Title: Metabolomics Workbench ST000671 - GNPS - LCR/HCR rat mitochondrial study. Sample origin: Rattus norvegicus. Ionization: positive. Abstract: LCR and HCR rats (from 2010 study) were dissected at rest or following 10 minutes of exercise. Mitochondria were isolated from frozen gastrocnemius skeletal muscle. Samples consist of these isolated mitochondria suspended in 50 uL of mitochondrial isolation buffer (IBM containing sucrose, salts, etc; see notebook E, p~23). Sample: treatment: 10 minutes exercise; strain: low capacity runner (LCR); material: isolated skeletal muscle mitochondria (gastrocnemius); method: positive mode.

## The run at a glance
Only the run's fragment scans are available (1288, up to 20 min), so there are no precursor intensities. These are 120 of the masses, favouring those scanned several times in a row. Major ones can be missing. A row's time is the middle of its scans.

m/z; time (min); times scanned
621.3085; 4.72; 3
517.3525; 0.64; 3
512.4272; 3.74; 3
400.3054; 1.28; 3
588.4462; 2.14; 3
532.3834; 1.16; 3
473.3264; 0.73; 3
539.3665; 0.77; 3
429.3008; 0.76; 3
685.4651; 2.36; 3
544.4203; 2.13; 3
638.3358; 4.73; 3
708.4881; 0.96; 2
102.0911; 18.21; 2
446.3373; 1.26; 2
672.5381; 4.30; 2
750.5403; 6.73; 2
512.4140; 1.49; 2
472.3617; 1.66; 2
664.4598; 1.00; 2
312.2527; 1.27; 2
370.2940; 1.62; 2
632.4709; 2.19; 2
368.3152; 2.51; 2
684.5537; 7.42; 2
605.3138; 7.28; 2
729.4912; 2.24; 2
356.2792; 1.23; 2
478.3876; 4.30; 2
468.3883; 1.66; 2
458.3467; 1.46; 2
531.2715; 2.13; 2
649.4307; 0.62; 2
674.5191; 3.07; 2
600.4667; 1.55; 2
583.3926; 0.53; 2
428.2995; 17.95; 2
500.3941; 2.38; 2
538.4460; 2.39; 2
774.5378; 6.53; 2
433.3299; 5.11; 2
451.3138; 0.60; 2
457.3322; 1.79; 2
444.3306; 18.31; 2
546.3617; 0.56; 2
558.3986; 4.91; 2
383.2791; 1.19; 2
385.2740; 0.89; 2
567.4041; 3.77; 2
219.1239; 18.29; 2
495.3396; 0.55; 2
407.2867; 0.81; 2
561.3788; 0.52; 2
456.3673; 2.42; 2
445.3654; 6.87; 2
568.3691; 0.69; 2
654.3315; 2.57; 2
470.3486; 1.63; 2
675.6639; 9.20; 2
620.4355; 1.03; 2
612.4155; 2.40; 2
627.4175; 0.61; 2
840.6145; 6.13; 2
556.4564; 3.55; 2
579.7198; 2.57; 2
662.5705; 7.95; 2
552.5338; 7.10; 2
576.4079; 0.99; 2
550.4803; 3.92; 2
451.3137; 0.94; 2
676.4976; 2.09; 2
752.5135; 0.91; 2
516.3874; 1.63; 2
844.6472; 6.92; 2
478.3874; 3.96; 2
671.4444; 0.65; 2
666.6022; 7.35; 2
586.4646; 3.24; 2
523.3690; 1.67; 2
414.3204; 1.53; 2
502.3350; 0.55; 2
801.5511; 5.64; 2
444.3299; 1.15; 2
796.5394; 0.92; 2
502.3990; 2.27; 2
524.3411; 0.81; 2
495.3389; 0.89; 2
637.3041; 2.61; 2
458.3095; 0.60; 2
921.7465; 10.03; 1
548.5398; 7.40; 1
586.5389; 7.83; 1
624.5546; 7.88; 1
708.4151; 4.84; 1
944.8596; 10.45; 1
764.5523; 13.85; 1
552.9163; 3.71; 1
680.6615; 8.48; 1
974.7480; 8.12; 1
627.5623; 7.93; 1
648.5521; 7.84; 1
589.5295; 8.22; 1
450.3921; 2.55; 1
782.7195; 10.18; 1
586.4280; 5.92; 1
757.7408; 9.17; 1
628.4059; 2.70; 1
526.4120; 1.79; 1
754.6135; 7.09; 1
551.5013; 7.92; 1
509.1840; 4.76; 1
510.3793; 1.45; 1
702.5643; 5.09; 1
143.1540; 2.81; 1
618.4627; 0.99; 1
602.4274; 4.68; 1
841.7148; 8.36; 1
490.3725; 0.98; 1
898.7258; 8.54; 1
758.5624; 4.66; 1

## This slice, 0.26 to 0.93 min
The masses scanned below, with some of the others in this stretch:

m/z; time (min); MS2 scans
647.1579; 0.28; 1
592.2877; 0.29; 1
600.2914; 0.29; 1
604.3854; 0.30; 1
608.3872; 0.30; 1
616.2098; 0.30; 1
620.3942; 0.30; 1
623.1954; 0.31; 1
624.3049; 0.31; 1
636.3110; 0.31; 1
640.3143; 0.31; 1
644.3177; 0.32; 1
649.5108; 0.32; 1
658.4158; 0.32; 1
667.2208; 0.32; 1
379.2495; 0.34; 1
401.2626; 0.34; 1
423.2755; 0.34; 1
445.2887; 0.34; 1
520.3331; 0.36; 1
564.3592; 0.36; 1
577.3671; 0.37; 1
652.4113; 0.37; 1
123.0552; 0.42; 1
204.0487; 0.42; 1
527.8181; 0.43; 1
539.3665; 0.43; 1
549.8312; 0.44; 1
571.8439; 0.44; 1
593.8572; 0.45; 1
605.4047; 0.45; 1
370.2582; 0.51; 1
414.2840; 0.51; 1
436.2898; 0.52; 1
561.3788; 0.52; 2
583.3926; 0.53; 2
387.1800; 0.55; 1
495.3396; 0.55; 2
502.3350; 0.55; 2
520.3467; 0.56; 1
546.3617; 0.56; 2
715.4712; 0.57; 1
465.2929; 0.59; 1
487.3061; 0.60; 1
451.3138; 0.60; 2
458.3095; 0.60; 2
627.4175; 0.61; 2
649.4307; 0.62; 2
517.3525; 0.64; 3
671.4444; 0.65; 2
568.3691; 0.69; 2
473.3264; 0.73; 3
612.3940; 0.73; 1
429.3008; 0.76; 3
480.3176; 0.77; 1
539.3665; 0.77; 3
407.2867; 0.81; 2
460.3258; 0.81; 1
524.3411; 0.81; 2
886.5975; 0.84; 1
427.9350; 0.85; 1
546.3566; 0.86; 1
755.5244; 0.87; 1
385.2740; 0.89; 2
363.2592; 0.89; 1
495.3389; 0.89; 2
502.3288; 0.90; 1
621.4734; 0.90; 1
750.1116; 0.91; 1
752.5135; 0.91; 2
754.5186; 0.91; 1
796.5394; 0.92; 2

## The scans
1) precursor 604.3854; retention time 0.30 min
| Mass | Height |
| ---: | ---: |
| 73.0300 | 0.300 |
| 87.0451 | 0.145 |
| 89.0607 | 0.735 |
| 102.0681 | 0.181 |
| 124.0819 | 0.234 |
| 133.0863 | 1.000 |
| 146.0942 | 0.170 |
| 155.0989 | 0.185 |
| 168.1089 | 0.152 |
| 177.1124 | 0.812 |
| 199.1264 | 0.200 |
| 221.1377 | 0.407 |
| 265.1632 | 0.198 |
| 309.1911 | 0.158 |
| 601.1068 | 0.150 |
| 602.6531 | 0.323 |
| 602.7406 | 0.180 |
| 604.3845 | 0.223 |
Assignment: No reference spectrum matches. Formula: undetermined. Low-mass fragments fit 133.0863 C6H13O3+, 89.0607 C4H9O2+, 87.0451 C4H7O2+.

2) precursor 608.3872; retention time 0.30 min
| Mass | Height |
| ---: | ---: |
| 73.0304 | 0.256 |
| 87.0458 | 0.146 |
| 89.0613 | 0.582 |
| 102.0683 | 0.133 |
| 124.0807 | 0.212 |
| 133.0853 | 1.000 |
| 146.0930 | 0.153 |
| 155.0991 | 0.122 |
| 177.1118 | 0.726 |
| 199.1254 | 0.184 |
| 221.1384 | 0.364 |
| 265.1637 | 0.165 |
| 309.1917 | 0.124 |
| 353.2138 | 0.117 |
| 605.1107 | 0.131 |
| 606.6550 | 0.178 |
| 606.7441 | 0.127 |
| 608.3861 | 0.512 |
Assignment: [M+NH4]+ of C26H54O14, probably HO-PEG13-OH, OCCOCCOCCOCCOCCOCCOCCOCCOCCOCCOCCOCCOCCO. Estimated probability 0.81. Class: Organooxygen compounds.
Candidates for C26H54O14 [M+NH4]+, with the chance of each: HO-PEG13-OH, OCCOCCOCCOCCOCCOCCOCCOCCOCCOCCOCCOCCOCCO (81%); not listed (19%)
Annotated peaks: 608.3861 C26H58NO14+ (precursor); 309.1917 C14H29O7+; 265.1637 C12H25O6+; 221.1384 C10H21O5+; 177.1118 C8H17O4+; 133.0853 C6H13O3+

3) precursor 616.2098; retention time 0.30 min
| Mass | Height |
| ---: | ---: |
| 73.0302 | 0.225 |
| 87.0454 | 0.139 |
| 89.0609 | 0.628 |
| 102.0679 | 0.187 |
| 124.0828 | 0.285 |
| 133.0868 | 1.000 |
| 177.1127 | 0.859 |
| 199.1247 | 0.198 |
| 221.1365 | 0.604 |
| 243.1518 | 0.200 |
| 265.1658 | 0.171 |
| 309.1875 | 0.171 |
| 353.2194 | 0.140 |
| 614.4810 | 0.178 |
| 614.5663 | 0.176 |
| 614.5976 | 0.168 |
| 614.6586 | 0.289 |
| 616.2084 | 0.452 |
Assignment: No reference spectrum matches. Formula: undetermined. Low-mass fragments fit 133.0868 C6H13O3+.

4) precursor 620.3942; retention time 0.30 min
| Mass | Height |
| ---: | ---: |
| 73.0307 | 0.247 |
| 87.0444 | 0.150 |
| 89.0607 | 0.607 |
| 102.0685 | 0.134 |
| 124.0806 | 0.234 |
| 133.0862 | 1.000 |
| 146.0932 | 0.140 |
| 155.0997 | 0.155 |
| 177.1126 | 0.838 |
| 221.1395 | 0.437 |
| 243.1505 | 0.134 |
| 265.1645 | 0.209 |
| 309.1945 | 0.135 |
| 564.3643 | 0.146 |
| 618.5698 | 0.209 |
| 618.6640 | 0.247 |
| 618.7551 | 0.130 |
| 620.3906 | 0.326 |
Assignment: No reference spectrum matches. Formula: undetermined. Low-mass fragments fit 133.0862 C6H13O3+, 89.0607 C4H9O2+, 87.0444 C4H7O2+.

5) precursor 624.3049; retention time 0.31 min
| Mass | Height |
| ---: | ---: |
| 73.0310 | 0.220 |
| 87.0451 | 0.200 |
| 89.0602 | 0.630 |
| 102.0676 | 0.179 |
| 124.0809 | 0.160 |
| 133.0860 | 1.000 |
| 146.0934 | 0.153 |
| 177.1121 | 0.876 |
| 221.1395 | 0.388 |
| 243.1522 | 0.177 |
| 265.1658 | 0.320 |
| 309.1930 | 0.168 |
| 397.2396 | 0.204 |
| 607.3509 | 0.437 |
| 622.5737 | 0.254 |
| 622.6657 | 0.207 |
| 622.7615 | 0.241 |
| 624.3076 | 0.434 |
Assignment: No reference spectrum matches. Formula: undetermined. Low-mass fragments fit 89.0602 C4H9O2+, 87.0451 C4H7O2+.

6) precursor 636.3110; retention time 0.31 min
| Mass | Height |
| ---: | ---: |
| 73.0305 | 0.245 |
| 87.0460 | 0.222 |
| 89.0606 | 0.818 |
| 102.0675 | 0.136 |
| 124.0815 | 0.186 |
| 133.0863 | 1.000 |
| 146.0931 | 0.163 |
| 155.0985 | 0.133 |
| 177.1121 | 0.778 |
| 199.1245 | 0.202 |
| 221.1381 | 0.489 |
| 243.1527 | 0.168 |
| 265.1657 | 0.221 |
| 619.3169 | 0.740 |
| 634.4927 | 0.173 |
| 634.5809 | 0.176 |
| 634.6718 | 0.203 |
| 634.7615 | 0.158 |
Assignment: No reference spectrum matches. Formula: undetermined. Low-mass fragments fit 133.0863 C6H13O3+, 89.0606 C4H9O2+.

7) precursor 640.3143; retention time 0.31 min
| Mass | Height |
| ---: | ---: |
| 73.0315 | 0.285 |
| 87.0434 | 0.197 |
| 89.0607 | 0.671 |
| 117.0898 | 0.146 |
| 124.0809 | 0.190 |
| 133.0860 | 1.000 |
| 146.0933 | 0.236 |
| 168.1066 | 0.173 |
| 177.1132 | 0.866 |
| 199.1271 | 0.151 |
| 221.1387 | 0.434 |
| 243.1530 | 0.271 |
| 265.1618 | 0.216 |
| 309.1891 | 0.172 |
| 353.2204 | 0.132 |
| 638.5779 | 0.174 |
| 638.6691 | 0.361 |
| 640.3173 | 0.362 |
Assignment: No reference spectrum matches. Formula: undetermined. Low-mass fragments fit 89.0607 C4H9O2+, 87.0434 C4H7O2+.

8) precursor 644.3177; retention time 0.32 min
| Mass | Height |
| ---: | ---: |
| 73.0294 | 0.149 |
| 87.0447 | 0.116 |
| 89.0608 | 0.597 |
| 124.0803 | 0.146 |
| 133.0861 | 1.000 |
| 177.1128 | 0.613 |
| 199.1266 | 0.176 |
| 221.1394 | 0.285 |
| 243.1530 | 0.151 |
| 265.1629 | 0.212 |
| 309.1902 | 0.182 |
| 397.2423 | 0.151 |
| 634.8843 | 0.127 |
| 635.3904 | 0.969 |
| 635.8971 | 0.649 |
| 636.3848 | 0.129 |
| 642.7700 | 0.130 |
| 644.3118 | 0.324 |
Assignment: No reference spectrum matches. Formula: undetermined. Low-mass fragments fit 87.0447 C4H7O2+, 73.0294 C3H5O2+.

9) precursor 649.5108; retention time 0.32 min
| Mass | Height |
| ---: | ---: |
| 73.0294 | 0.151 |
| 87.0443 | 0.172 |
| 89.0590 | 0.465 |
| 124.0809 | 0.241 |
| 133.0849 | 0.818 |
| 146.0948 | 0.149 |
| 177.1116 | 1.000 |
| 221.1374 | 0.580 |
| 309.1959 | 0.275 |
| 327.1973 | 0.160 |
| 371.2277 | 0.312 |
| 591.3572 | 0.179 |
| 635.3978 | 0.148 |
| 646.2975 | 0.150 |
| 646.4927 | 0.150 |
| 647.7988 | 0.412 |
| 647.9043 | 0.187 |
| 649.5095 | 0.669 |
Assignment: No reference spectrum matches. Formula: undetermined. Low-mass fragments fit 89.0590 C4H9O2+, 87.0443 C4H7O2+, 73.0294 C3H5O2+.

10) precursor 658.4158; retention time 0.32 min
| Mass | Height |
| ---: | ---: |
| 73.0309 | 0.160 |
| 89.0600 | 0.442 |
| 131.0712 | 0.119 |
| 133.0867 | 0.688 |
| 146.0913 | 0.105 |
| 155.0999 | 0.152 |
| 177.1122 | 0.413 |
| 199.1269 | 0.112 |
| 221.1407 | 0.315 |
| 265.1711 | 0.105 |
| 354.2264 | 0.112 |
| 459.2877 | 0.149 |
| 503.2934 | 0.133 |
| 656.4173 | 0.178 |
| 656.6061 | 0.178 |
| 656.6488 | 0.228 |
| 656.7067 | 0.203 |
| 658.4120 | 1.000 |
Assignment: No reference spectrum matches. Formula: undetermined. Low-mass fragments fit 133.0867 C6H13O3+, 131.0712 C6H11O3+, 89.0600 C4H9O2+.

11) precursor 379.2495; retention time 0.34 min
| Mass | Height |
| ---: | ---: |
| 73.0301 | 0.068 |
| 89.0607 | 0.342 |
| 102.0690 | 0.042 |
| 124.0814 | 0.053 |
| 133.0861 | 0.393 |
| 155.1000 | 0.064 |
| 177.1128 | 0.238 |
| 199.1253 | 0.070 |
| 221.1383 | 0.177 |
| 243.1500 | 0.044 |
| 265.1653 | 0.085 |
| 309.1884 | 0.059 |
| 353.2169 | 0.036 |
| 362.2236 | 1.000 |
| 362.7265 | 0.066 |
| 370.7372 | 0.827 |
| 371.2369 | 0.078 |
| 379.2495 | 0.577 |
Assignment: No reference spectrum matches. Formula: undetermined. Precursor loses NH3 to 362.2236. Low-mass fragments fit 89.0607 C4H9O2+.

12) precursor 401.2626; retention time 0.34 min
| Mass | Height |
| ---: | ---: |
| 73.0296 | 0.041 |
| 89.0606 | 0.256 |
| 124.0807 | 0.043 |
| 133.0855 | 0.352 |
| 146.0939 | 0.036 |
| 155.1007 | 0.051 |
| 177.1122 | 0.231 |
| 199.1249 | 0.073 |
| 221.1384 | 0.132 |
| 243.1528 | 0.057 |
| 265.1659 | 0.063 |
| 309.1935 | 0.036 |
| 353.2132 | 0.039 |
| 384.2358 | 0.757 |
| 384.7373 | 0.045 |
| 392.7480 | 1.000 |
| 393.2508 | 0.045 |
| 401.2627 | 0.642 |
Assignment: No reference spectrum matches. Formula: undetermined. Precursor loses NH3 to 384.2358. Low-mass fragments fit 89.0606 C4H9O2+.

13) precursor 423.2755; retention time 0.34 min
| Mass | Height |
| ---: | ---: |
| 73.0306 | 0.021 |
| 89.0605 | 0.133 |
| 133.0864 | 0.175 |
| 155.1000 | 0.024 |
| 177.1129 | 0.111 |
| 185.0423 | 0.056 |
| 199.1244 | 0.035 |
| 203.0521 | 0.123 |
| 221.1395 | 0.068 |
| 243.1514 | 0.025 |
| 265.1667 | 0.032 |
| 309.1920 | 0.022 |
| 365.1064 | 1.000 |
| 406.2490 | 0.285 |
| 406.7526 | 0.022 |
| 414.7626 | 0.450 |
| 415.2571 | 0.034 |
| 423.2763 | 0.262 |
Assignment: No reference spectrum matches. Formula: undetermined. Precursor loses NH3 to 406.2490. Low-mass fragments fit 133.0864 C6H13O3+, 89.0605 C4H9O2+.

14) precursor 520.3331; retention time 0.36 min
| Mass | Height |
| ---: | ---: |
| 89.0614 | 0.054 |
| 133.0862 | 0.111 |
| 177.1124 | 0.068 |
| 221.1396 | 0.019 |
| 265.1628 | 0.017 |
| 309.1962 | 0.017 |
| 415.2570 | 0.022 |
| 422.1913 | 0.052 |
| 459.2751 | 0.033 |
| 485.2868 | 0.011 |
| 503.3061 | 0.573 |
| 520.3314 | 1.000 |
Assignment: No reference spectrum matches. Formula: undetermined. Precursor loses NH3 to 503.3061. Low-mass fragments fit 133.0862 C6H13O3+.

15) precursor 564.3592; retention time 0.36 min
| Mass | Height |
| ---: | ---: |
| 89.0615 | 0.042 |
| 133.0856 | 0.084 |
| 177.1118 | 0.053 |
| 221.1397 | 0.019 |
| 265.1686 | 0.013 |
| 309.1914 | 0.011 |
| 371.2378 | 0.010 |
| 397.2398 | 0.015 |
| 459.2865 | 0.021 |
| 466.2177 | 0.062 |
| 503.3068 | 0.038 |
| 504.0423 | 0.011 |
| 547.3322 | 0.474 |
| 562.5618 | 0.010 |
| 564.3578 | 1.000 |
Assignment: [M+NH4]+ of C24H50O13, probably dodecaethylene glycol, OCCOCCOCCOCCOCCOCCOCCOCCOCCOCCOCCOCCO. Estimated probability 0.79. Class: Organooxygen compounds.
Candidates for C24H50O13 [M+NH4]+, with the chance of each: dodecaethylene glycol, OCCOCCOCCOCCOCCOCCOCCOCCOCCOCCOCCOCCO (79%); not listed (21%)
Annotated peaks: 564.3578 C24H54NO13+ (precursor); 547.3322 C24H51O13+ (loss of NH3); 503.3068 C22H47O12+ (loss of C2H7NO); 221.1397 C10H21O5+; 177.1118 C8H17O4+; 133.0856 C6H13O3+

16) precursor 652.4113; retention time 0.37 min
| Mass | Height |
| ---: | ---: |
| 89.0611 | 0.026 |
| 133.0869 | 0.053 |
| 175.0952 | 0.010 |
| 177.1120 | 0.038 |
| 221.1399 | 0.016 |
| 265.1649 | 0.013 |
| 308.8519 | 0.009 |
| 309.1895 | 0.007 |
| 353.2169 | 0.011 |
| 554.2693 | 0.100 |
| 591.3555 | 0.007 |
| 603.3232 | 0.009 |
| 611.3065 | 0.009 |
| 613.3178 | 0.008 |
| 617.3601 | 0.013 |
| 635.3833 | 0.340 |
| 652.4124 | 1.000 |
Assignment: [M+NH4]+ of C28H58O15; best candidate, uncertain: HO-PEG14-OH, OCCOCCOCCOCCOCCOCCOCCOCCOCCOCCOCCOCCOCCOCCO. Estimated probability 0.62. Class: Organooxygen compounds.
Candidates for C28H58O15 [M+NH4]+, with the chance of each: HO-PEG14-OH, OCCOCCOCCOCCOCCOCCOCCOCCOCCOCCOCCOCCOCCOCCO (62%); not listed (38%)
Annotated peaks: 652.4124 C28H62NO15+ (precursor); 635.3833 C28H59O15+ (loss of NH3); 177.1120 C8H17O4+; 133.0869 C6H13O3+

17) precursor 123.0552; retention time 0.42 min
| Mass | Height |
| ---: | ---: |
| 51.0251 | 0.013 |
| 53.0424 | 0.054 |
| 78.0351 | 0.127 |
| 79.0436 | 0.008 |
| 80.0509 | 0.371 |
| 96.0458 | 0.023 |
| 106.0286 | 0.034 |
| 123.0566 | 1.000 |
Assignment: Best ion formula, uncertain: C6H7N2O+. The call may need more than this one scan.

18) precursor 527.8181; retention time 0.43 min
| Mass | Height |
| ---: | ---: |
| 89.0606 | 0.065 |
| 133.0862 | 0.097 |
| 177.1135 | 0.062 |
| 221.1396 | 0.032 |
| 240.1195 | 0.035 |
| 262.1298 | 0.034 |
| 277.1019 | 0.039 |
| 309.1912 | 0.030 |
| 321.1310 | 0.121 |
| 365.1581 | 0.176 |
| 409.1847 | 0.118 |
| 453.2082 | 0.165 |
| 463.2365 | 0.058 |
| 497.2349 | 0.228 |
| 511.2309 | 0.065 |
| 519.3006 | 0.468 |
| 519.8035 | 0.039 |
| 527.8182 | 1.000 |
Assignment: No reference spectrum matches. Formula: undetermined. Low-mass fragments fit 133.0862 C6H13O3+, 89.0606 C4H9O2+.

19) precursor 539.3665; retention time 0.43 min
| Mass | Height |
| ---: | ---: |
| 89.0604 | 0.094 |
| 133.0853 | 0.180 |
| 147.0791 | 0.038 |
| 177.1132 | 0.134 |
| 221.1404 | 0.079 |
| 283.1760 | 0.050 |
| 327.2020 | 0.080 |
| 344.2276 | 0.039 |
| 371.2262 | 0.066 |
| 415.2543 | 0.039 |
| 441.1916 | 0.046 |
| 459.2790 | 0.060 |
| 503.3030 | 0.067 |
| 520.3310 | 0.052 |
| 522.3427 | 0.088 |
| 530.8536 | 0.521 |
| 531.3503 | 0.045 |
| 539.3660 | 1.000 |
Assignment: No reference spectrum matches. Formula: undetermined. Precursor loses NH3 to 522.3427. Low-mass fragments fit 89.0604 C4H9O2+.

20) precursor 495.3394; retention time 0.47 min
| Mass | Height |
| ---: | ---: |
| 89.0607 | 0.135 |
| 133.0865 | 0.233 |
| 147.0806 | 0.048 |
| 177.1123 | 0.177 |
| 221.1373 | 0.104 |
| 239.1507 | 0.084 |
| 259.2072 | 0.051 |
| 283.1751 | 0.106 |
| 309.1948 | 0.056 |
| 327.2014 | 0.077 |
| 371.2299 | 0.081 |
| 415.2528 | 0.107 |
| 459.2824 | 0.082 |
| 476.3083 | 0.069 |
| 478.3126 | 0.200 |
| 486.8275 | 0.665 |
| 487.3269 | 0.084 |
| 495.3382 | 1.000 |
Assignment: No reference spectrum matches. Formula: undetermined. Precursor loses NH3 to 478.3126. Low-mass fragments fit 133.0865 C6H13O3+, 89.0607 C4H9O2+.

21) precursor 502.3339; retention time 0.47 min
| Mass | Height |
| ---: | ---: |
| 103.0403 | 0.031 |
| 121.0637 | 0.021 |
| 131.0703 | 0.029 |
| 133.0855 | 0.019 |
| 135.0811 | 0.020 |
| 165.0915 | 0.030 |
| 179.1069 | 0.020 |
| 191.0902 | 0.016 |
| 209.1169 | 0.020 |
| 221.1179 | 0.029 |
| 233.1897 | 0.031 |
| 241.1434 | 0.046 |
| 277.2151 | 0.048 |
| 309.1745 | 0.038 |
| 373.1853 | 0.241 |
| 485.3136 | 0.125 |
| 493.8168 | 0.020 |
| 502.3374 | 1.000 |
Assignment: [M+NH4]+ of C26H44O8; best candidate, uncertain: CC(C)(C)CC(C)(C)c1ccc(OCCOCCOCCOCCOCCOCC(=O)O)cc1. Estimated probability 0.55.
Candidates for C26H44O8 [M+NH4]+, with the chance of each: CC(C)(C)CC(C)(C)c1ccc(OCCOCCOCCOCCOCCOCC(=O)O)cc1 (55%); CCCCCCCCc1ccc(OCCOCCOCCOCCOCCOCC(=O)O)cc1 (12%); CCCCCC(C)(C)c1ccc(OCCOCCOCCOCCOCCOCC(=O)O)cc1 (3%); not listed (30%)
Annotated peaks: 502.3374 C26H48NO8+ (precursor); 485.3136 C26H45O8+ (loss of NH3); 373.1853 C18H29O8+ (loss of C8H19N); 277.2151 C18H29O2+; 241.1434 C13H21O4+; 233.1897 C16H25O+; 221.1179 C13H17O3+; 209.1169 C12H17O3+; 179.1069 C11H15O2+; 165.0915 C10H13O2+; 135.0811 C9H11O+; 133.0855 C6H13O3+; 131.0703 C6H11O3+

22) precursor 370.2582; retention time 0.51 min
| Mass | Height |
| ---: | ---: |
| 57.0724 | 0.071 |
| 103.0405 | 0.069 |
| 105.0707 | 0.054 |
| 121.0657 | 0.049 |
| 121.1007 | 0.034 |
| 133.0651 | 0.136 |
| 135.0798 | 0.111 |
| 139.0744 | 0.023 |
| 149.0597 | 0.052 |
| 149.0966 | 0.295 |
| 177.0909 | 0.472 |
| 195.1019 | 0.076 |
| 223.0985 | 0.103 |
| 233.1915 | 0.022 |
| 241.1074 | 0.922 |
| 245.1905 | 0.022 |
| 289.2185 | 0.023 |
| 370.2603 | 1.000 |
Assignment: Likely formula C20H32O5 ([M+NH4]+, ion C20H36NO5+). Estimated probability 0.85.
Candidates for C20H32O5 [M+NH4]+, with the chance of each: CC(C)(C)CC(C)(C)c1ccc(OCCOCCOCC(=O)O)cc1 (in silico) (13%); CCCCCC(C)(C)c1ccc(OCCOCCOCC(=O)O)cc1 (10%); 2-[2-[2-(4-octylphenoxy)ethoxy]ethoxy]acetic acid, CCCCCCCCc1ccc(OCCOCCOCC(=O)O)cc1 (3%); not listed (74%)
Annotated peaks: 370.2603 C20H36NO5+ (precursor); 241.1074 C12H17O5+ (loss of C8H19N); 195.1019 C11H15O3+ (loss of C9H21NO2); 177.0909 C11H13O2+; 149.0966 C10H13O+; 149.0597 C9H9O2+; 135.0798 C9H11O+; 133.0651 C9H9O+; 121.0657 C8H9O+; 105.0707 C8H9+

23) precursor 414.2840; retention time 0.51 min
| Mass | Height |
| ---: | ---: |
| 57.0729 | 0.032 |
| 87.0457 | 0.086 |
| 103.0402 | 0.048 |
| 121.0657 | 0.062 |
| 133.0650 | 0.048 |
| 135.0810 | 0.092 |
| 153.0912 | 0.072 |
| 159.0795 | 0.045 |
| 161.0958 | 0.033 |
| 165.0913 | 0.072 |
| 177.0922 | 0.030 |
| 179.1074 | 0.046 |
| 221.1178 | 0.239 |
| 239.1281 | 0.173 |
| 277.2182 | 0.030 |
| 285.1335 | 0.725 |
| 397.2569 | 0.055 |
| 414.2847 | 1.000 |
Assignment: Likely formula C22H36O6 ([M+NH4]+, ion C22H40NO6+). Estimated probability 0.85.
Candidates for C22H36O6 [M+NH4]+, with the chance of each: CC(C)(C)CC(C)(C)c1ccc(OCCOCCOCCOCC(=O)O)cc1 (in silico) (11%); 2-[2-[2-[2-(4-octylphenoxy)ethoxy]ethoxy]ethoxy]acetic acid, CCCCCCCCc1ccc(OCCOCCOCCOCC(=O)O)cc1 (8%); CCCCCC(C)(C)c1ccc(OCCOCCOCCOCC(=O)O)cc1 (5%); not listed (76%)
Annotated peaks: 414.2847 C22H40NO6+ (precursor); 397.2569 C22H37O6+ (loss of NH3); 285.1335 C14H21O6+ (loss of C8H19N); 239.1281 C13H19O4+ (loss of C9H21NO2); 221.1178 C13H17O3+; 179.1074 C11H15O2+; 165.0913 C10H13O2+; 161.0958 C11H13O+; 159.0795 C11H11O+; 153.0912 C9H13O2+; 135.0810 C9H11O+; 133.0650 C9H9O+; 121.0657 C8H9O+

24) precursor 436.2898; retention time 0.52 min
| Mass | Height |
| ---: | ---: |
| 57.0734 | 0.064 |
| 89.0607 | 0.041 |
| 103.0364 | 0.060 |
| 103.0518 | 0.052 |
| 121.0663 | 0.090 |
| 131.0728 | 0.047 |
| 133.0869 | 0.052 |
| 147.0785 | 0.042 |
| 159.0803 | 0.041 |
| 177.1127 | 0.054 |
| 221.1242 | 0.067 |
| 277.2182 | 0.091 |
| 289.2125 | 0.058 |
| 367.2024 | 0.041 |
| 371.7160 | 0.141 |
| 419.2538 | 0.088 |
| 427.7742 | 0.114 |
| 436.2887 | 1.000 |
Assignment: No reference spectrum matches. Formula: undetermined. Low-mass fragments fit 133.0869 C6H13O3+, 89.0607 C4H9O2+.

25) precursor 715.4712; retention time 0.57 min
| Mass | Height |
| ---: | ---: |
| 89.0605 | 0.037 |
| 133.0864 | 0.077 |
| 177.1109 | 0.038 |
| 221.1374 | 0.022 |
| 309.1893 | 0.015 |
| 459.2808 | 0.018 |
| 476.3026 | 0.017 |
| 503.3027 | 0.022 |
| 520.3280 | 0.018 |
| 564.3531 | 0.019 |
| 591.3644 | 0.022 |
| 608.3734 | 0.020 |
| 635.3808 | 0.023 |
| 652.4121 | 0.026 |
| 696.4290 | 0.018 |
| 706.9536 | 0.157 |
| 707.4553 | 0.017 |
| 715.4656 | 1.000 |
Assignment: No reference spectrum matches. Formula: undetermined. Low-mass fragments fit 133.0864 C6H13O3+, 89.0605 C4H9O2+.

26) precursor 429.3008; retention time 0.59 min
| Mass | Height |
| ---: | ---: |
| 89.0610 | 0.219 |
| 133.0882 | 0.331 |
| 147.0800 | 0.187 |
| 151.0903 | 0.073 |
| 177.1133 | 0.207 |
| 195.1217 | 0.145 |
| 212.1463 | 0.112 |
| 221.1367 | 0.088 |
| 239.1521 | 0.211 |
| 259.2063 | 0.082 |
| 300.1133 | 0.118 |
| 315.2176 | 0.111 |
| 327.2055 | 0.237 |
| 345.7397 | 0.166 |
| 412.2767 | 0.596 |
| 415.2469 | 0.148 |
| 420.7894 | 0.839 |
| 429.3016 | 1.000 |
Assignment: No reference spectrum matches. Formula: undetermined. Precursor loses NH3 to 412.2767.

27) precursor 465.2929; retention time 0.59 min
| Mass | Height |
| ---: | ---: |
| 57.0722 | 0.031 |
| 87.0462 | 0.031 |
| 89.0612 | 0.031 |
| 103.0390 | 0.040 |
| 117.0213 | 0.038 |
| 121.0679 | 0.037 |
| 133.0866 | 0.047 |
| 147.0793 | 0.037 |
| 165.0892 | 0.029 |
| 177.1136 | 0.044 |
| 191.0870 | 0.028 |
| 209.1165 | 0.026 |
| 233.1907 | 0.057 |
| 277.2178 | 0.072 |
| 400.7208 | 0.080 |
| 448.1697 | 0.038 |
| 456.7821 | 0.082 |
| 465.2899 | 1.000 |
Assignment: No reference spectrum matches. Formula: undetermined. Low-mass fragments fit 133.0866 C6H13O3+, 103.0390 C4H7O3+.

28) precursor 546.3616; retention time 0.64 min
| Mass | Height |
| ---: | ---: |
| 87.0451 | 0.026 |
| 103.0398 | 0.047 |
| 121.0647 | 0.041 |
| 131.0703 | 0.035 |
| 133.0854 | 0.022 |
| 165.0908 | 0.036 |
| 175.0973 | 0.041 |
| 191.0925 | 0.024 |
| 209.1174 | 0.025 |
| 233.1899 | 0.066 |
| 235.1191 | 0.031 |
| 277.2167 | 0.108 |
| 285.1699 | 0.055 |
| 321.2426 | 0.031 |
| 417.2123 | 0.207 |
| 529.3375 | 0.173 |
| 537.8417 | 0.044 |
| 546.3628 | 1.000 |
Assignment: Likely formula C28H48O9 ([M+NH4]+, ion C28H52NO9+). Estimated probability 0.96.
Candidates for C28H48O9 [M+NH4]+, with the chance of each: CC(C)(C)CC(C)(C)c1ccc(OCCOCCOCCOCCOCCOCCOCC(=O)O)cc1 (in silico) (19%); CCCCCCCCc1ccc(OCCOCCOCCOCCOCCOCCOCC(=O)O)cc1 (10%); not listed (71%)
Annotated peaks: 546.3628 C28H52NO9+ (precursor); 529.3375 C28H49O9+ (loss of NH3); 417.2123 C20H33O9+ (loss of C8H19N); 321.2426 C20H33O3+; 285.1699 C15H25O5+; 277.2167 C18H29O2+; 235.1191 C10H19O6+; 233.1899 C16H25O+; 209.1174 C12H17O3+; 191.0925 C8H15O5+; 175.0973 C8H15O4+; 165.0908 C10H13O2+; 133.0854 C6H13O3+; 131.0703 C6H11O3+; 121.0647 C8H9O+; 103.0398 C4H7O3+; 87.0451 C4H7O2+

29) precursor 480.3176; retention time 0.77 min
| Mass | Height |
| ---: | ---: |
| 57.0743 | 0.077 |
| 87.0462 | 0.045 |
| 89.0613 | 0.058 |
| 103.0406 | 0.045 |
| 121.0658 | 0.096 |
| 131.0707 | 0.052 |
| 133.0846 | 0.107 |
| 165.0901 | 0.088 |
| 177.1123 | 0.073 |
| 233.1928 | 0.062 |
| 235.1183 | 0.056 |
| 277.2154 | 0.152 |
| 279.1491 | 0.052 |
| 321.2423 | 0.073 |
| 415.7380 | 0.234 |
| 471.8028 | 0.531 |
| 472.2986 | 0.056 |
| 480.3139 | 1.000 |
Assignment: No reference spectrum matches. Formula: undetermined. Low-mass fragments fit 131.0707 C6H11O3+, 121.0658 C8H9O+.

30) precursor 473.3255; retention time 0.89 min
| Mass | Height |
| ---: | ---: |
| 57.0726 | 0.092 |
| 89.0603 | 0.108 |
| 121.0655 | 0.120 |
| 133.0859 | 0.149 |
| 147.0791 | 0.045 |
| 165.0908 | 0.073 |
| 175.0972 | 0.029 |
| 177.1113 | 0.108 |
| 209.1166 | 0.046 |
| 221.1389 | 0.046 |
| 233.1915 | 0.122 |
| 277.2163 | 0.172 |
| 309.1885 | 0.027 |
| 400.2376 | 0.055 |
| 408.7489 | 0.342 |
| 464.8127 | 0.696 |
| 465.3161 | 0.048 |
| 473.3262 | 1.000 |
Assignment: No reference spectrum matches. Formula: undetermined. Low-mass fragments fit 121.0655 C8H9O+, 89.0603 C4H9O2+.

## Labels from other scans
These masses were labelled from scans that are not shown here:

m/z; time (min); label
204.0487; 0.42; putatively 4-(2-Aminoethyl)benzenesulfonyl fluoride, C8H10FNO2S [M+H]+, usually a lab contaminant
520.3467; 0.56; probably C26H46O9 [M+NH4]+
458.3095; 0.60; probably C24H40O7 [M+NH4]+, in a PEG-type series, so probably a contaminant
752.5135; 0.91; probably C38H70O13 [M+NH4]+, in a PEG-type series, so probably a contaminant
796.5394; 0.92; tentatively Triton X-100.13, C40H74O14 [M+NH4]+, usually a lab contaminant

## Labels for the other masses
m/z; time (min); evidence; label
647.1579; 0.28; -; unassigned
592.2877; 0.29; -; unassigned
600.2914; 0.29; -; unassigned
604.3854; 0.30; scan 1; unassigned
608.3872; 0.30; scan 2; likely HO-PEG13-OH, C26H54O14 [M+NH4]+, usually a lab contaminant
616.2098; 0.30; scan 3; unassigned
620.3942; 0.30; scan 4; unassigned
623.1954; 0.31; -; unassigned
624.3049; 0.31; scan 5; unassigned
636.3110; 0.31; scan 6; unassigned
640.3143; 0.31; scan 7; unassigned
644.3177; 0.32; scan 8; unassigned
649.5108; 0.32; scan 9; unassigned
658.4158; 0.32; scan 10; unassigned
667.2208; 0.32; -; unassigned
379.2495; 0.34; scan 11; unassigned
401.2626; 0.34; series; likely an ethoxylated polymer, in a series with steps of C2H4O
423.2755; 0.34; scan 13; unassigned
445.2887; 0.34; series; likely an ethoxylated polymer, in a series with steps of C2H4O
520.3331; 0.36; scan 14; unassigned
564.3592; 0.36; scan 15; likely dodecaethylene glycol, C24H50O13 [M+NH4]+, usually a lab contaminant
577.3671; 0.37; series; likely an ethoxylated polymer, in a series with steps of C2H4O
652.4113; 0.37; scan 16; tentatively HO-PEG14-OH, C28H58O15 [M+NH4]+, usually a lab contaminant
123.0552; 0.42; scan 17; tentatively C6H7N2O+
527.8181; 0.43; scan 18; unassigned
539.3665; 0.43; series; likely an ethoxylated polymer, in a series with steps of C2H4O
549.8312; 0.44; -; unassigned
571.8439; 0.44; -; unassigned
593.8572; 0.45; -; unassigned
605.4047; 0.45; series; likely an ethoxylated polymer, in a series with steps of C2H4O
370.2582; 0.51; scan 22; probably C20H32O5 [M+NH4]+, in a PEG-type series, so probably a contaminant
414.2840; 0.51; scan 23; probably C22H36O6 [M+NH4]+, in a PEG-type series, so probably a contaminant
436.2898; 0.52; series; likely an ethoxylated polymer, in a series with steps of C2H4O
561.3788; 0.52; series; likely an ethoxylated polymer, in a series with steps of C2H4O
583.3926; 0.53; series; likely an ethoxylated polymer, in a series with steps of C2H4O
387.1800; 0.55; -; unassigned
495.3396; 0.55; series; likely an ethoxylated polymer, in a series with steps of C2H4O
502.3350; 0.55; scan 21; tentatively CC(C)(C)CC(C)(C)c1ccc(OCCOCCOCCOCCOCCOCC(=O)O)cc1, C26H44O8 [M+NH4]+, usually a lab contaminant
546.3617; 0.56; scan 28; probably C28H48O9 [M+NH4]+, in a PEG-type series, so probably a contaminant
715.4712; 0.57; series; likely an ethoxylated polymer, in a series with steps of C2H4O
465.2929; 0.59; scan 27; unassigned
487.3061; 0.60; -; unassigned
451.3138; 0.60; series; likely an ethoxylated polymer, in a series with steps of C2H4O
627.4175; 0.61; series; likely an ethoxylated polymer, in a series with steps of C2H4O
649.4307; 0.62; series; likely an ethoxylated polymer, in a series with steps of C2H4O
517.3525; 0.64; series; likely an ethoxylated polymer, in a series with steps of C2H4O
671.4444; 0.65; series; likely an ethoxylated polymer, in a series with steps of C2H4O
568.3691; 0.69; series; likely an ethoxylated polymer, in a series with steps of C2H4O
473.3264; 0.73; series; likely an ethoxylated polymer, in a series with steps of C2H4O
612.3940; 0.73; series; likely an ethoxylated polymer, in a series with steps of C2H4O
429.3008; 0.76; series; likely an ethoxylated polymer, in a series with steps of C2H4O
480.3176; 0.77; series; likely an ethoxylated polymer, in a series with steps of C2H4O
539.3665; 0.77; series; likely an ethoxylated polymer, in a series with steps of C2H4O
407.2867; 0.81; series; likely an ethoxylated polymer, in a series with steps of C2H4O
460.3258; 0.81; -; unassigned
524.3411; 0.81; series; likely an ethoxylated polymer, in a series with steps of C2H4O
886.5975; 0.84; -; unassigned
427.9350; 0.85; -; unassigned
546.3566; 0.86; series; likely an ethoxylated polymer, in a series with steps of C2H4O
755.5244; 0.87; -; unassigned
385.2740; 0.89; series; likely an ethoxylated polymer, in a series with steps of C2H4O
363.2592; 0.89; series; likely an ethoxylated polymer, in a series with steps of C2H4O
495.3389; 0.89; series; likely an ethoxylated polymer, in a series with steps of C2H4O
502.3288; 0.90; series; likely an ethoxylated polymer, in a series with steps of C2H4O
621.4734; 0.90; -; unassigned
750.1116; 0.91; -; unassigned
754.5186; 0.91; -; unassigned